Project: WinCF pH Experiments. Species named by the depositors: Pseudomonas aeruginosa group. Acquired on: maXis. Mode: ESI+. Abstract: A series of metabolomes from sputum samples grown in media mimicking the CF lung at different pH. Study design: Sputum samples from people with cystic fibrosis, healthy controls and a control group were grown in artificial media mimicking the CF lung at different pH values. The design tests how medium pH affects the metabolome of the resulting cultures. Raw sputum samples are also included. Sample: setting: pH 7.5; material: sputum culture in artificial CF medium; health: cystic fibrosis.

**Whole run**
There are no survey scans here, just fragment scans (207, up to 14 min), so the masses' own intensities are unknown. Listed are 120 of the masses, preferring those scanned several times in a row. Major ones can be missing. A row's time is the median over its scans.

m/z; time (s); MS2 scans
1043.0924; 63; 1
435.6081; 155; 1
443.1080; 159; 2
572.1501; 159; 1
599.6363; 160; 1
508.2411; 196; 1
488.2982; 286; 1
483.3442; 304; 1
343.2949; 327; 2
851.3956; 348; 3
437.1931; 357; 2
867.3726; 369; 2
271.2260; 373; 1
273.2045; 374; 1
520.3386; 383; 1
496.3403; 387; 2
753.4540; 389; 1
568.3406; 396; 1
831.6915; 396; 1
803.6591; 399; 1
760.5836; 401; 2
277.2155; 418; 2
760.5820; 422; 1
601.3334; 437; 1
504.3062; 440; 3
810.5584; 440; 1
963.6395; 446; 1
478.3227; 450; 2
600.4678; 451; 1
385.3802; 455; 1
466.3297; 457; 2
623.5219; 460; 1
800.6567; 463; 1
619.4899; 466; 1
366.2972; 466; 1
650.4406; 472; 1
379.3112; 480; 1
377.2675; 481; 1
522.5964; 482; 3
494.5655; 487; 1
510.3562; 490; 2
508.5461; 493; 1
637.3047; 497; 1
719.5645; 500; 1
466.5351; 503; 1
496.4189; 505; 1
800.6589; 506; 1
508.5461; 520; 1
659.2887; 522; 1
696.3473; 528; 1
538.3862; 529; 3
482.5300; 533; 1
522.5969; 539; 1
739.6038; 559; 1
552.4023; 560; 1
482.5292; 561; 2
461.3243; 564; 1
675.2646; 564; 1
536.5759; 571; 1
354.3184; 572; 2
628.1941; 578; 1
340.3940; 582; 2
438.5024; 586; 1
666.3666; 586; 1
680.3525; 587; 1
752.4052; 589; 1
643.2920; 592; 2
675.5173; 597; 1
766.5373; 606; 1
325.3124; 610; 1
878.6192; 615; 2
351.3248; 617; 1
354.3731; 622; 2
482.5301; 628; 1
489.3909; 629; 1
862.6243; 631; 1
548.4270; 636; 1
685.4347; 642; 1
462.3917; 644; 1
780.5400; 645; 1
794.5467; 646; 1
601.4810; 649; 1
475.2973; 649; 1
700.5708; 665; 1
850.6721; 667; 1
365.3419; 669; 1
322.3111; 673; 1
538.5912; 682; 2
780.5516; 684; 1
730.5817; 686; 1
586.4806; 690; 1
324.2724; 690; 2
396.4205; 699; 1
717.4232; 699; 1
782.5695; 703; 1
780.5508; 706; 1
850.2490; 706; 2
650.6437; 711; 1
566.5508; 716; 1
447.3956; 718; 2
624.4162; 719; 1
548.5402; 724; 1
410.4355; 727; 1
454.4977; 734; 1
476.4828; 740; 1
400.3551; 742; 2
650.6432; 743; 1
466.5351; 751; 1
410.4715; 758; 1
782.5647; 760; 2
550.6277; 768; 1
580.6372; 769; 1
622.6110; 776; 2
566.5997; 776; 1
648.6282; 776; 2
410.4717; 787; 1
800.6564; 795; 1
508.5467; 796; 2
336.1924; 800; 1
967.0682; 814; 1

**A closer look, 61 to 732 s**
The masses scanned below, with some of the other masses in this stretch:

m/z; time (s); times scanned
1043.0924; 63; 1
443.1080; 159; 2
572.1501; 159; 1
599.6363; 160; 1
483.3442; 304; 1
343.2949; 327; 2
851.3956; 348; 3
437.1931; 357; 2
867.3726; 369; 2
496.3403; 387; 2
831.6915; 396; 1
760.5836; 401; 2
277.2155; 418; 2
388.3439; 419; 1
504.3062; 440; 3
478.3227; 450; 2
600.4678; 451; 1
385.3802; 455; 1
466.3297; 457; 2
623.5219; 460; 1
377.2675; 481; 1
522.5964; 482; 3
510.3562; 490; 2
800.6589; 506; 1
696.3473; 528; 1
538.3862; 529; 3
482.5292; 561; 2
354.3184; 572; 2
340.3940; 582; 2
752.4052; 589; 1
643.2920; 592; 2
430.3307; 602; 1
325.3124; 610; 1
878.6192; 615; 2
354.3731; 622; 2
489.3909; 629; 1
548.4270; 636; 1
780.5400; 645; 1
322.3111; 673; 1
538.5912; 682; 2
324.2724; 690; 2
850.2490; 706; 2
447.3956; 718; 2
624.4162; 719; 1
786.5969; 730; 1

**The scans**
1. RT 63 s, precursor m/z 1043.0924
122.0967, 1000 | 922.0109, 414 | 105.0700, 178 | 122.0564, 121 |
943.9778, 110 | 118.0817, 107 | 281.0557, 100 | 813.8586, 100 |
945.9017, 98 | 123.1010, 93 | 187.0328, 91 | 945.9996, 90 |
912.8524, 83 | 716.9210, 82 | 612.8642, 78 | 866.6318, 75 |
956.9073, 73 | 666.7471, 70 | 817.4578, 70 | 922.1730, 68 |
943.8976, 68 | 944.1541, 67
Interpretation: By mass alone: 122.0967 C8H12N+, 105.0700 C8H9+.

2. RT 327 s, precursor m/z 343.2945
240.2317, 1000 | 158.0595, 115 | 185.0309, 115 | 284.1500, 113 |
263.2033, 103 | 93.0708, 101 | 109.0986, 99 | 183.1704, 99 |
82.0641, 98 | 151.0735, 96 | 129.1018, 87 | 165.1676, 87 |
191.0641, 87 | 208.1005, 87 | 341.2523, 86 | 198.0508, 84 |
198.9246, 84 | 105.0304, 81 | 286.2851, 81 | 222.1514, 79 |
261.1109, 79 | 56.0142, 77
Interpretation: Best ion formula, uncertain: C19H39N2O3+. Class: Carboxylic acids and derivatives.
Peak assignments: 82.0641 C5H8N+; 93.0708 C7H9+; 105.0304 C2H5N2O3+; 129.1018 C6H13N2O+; 240.2317 C15H30NO+

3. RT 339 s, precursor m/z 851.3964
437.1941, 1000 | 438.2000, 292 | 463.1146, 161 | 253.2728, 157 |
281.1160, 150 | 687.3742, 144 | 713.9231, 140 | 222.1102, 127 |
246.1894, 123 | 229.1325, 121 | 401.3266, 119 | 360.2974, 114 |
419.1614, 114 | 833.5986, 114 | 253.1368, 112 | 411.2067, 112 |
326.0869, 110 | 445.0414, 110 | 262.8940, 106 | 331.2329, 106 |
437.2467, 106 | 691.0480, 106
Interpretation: Best ion formula, uncertain: C48H60NaO12+. This scan alone may not settle the call.
Peak assignments: 401.3266 C23H45O5+; 445.0414 C20H13O12+

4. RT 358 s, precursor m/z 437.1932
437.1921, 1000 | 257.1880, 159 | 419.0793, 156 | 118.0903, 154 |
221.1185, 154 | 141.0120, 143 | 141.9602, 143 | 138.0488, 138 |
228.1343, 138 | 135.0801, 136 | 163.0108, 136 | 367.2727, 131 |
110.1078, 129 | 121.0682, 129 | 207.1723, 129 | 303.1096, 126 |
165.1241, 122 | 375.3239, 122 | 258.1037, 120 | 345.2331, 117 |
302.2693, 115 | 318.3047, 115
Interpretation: Best ion formula, uncertain: C24H30NaO6+. This scan alone may not settle the call. Some main peaks are unassigned, so the spectrum may be mixed.

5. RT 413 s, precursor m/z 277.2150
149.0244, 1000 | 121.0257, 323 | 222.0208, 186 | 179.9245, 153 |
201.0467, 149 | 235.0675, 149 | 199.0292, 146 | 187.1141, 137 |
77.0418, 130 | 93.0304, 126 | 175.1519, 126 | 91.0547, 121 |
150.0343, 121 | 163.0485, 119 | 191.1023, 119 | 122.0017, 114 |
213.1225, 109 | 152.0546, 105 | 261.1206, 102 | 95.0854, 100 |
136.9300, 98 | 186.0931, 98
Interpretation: Best ion formula, uncertain: C18H29O2+. This scan alone may not settle the call. Some main peaks are unassigned, so the spectrum may be mixed.

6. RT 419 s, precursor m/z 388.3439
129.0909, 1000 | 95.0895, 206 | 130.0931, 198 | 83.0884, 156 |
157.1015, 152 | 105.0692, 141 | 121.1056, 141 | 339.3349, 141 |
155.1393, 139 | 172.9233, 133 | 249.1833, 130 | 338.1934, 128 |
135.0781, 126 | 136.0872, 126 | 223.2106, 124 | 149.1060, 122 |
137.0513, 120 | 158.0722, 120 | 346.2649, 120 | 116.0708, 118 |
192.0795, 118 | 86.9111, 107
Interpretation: By mass alone: 157.1015 C12H13+, 116.0708 C5H10NO2+, 105.0692 C8H9+. Tentative formulas, best first: C22H46NO4+ 0.17.

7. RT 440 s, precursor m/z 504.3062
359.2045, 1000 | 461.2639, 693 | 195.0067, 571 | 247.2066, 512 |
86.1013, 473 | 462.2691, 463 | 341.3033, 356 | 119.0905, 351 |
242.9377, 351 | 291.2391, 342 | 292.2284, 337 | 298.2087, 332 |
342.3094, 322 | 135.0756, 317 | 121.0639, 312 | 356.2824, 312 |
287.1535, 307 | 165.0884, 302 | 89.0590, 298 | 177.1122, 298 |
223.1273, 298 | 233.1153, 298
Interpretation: Best ion formula, uncertain: C23H48NNaO7P+. Class: Glycerophospholipids.
Peak assignments: 89.0590 C4H9O2+; 121.0639 C8H9O+; 165.0884 C8H14NaO2+; 177.1122 C8H17O4+; 247.2066 C17H27O+; 341.3033 C21H41O3+; 461.2639 C21H43NaO7P+

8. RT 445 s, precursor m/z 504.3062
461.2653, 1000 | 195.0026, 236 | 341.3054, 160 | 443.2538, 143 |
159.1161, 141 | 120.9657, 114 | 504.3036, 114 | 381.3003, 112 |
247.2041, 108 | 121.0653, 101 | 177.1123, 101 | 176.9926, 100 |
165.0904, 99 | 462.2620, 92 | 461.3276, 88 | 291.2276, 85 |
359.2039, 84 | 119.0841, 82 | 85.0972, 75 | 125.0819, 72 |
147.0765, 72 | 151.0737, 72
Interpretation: Tentatively the lipid LPE 18:0 (C23H48NO7P, [M+Na]+).
Peak assignments: 121.0653 C8H9O+; 151.0737 C7H12NaO2+; 159.1161 C12H15+; 165.0904 C10H13O2+; 176.9926 C3H7NaO5P+; 177.1123 C8H17O4+; 195.0026 C3H9NaO6P+; 291.2276 C17H32NaO2+; 341.3054 C21H41O3+; 443.2538 C21H41NaO6P+; 461.2653 C21H43NaO7P+; 504.3036 C23H48NNaO7P+ (precursor)

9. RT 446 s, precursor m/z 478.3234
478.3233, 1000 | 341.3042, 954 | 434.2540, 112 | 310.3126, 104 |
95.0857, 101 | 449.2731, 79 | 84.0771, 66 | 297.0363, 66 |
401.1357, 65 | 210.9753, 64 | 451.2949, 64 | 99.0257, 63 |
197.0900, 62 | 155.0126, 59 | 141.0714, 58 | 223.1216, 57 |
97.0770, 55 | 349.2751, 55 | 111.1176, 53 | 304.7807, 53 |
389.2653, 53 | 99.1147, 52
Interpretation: Best ion formula, uncertain: C33H40N3+. This scan alone may not settle the call. Some main peaks are unassigned, so the spectrum may be mixed.

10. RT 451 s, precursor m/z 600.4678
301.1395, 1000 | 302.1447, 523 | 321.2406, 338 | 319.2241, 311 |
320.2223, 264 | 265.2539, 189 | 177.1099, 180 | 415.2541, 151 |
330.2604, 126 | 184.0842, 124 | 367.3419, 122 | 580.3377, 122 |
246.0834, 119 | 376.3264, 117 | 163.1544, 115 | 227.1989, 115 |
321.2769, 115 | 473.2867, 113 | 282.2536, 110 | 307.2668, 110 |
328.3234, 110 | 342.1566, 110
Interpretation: Ion formula C30H66NO10+; adduct and structure open. This scan alone may not settle the call.

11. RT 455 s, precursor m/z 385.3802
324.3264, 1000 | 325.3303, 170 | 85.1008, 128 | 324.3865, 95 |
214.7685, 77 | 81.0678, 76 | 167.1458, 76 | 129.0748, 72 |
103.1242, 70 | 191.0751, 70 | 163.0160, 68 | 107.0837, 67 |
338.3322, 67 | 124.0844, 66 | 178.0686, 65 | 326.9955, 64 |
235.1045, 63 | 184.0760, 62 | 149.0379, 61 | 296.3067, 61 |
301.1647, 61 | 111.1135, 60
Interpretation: By mass alone: 85.1008 C6H13+.

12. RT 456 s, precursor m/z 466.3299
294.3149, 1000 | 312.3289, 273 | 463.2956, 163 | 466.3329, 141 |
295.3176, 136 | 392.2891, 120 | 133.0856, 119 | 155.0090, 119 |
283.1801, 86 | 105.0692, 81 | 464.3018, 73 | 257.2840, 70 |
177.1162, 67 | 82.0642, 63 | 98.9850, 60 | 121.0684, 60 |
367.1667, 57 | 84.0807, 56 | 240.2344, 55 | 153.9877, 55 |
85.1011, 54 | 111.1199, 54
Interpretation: Tentatively the lipid LPE O-18:1 (C23H48NO6P, [M+H]+). This scan alone may not settle the call.
Peak assignments: 82.0642 C5H8N+; 84.0807 C5H10N+; 85.1011 C6H13+; 98.9850 H4O4P+; 105.0692 C8H9+; 257.2840 C17H37O+; 294.3149 C20H40N+; 466.3329 C23H49NO6P+ (precursor)

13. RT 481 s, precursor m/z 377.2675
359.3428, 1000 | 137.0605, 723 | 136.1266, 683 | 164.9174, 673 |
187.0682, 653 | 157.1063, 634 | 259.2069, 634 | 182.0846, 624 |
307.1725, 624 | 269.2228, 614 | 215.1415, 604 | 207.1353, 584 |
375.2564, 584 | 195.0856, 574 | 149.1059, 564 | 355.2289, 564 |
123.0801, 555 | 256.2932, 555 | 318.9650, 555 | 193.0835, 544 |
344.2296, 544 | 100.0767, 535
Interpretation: Best ion formula, uncertain: C23H37O4+. Some main peaks are unassigned, so the spectrum may be mixed.

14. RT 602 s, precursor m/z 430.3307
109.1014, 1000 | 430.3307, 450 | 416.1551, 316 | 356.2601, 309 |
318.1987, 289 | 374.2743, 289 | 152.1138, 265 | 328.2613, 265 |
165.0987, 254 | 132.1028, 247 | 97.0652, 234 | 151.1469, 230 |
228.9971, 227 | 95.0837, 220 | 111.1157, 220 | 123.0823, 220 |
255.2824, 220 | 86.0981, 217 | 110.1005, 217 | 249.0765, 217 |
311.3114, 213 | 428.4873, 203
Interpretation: Best ion formula, uncertain: C27H44NO3+. Some main peaks are unassigned, so the spectrum may be mixed.

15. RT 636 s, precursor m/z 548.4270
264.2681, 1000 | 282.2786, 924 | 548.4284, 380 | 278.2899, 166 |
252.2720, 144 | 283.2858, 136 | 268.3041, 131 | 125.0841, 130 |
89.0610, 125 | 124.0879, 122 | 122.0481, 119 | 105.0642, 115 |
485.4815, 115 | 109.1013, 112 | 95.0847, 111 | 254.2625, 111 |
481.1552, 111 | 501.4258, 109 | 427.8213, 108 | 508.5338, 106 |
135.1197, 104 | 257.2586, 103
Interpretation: By mass alone: 109.1013 C8H13+, 95.0847 C7H11+.

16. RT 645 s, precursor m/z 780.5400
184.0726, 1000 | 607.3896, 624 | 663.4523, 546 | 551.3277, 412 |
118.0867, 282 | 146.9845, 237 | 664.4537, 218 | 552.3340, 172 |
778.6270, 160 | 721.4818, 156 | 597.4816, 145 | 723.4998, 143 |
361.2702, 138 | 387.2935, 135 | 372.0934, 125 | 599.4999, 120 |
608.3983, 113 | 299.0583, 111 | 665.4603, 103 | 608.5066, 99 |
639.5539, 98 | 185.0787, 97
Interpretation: By mass alone: 118.0867 C5H12NO2+.

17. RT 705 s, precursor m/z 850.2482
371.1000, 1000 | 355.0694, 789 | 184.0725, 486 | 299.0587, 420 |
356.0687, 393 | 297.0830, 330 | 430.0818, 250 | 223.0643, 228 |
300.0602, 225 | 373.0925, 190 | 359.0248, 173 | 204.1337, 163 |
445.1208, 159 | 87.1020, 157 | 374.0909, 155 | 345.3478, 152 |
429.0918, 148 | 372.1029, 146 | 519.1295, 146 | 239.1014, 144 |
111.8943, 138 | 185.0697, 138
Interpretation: Reads as siloxane background ion. This scan alone may not settle the call.

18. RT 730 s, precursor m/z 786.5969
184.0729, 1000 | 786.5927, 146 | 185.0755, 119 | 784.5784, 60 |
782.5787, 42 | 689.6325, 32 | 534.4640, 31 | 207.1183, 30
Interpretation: Ion formula C44H85NO8P+; adduct and structure open. Class: Glycerophospholipids. This scan alone may not settle the call.
Peak assignments: 184.0729 C5H15NO4P+; 786.5927 C44H85NO8P+ (precursor)

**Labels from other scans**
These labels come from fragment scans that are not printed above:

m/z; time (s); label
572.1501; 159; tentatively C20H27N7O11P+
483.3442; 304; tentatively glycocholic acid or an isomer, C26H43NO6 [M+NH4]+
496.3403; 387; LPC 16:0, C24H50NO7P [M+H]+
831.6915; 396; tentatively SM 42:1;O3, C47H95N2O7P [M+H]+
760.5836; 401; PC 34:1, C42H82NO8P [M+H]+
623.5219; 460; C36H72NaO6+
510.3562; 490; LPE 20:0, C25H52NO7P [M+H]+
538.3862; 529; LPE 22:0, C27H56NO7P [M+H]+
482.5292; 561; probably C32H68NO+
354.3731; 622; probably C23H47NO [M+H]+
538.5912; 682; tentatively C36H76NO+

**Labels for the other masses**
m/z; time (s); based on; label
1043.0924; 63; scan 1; unknown
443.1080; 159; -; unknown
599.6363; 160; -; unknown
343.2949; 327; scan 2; tentatively C19H39N2O3+
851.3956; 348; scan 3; tentatively C48H60NaO12+
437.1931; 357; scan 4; tentatively C24H30NaO6+ (the spectrum may be mixed)
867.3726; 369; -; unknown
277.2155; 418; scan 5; tentatively C18H29O2+ (the spectrum may be mixed)
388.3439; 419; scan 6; unknown
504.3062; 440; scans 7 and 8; tentatively LPE 18:0, C23H48NO7P [M+Na]+
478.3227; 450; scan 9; tentatively C33H40N3+ (the spectrum may be mixed)
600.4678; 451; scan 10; probably C30H66NO10+
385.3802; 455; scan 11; unknown
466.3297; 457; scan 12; tentatively LPE O-18:1, C23H48NO6P [M+H]+
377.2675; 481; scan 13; tentatively C23H37O4+ (the spectrum may be mixed)
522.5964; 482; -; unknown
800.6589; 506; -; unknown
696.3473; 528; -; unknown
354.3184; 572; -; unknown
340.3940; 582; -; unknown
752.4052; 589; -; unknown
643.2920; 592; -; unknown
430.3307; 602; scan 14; tentatively C27H44NO3+ (the spectrum may be mixed)
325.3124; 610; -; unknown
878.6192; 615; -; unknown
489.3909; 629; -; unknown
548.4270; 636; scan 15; unknown
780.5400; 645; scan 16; unknown
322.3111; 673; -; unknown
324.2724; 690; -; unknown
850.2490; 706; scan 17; probably a siloxane background ion
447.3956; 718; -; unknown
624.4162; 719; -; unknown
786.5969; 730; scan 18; probably C44H85NO8P+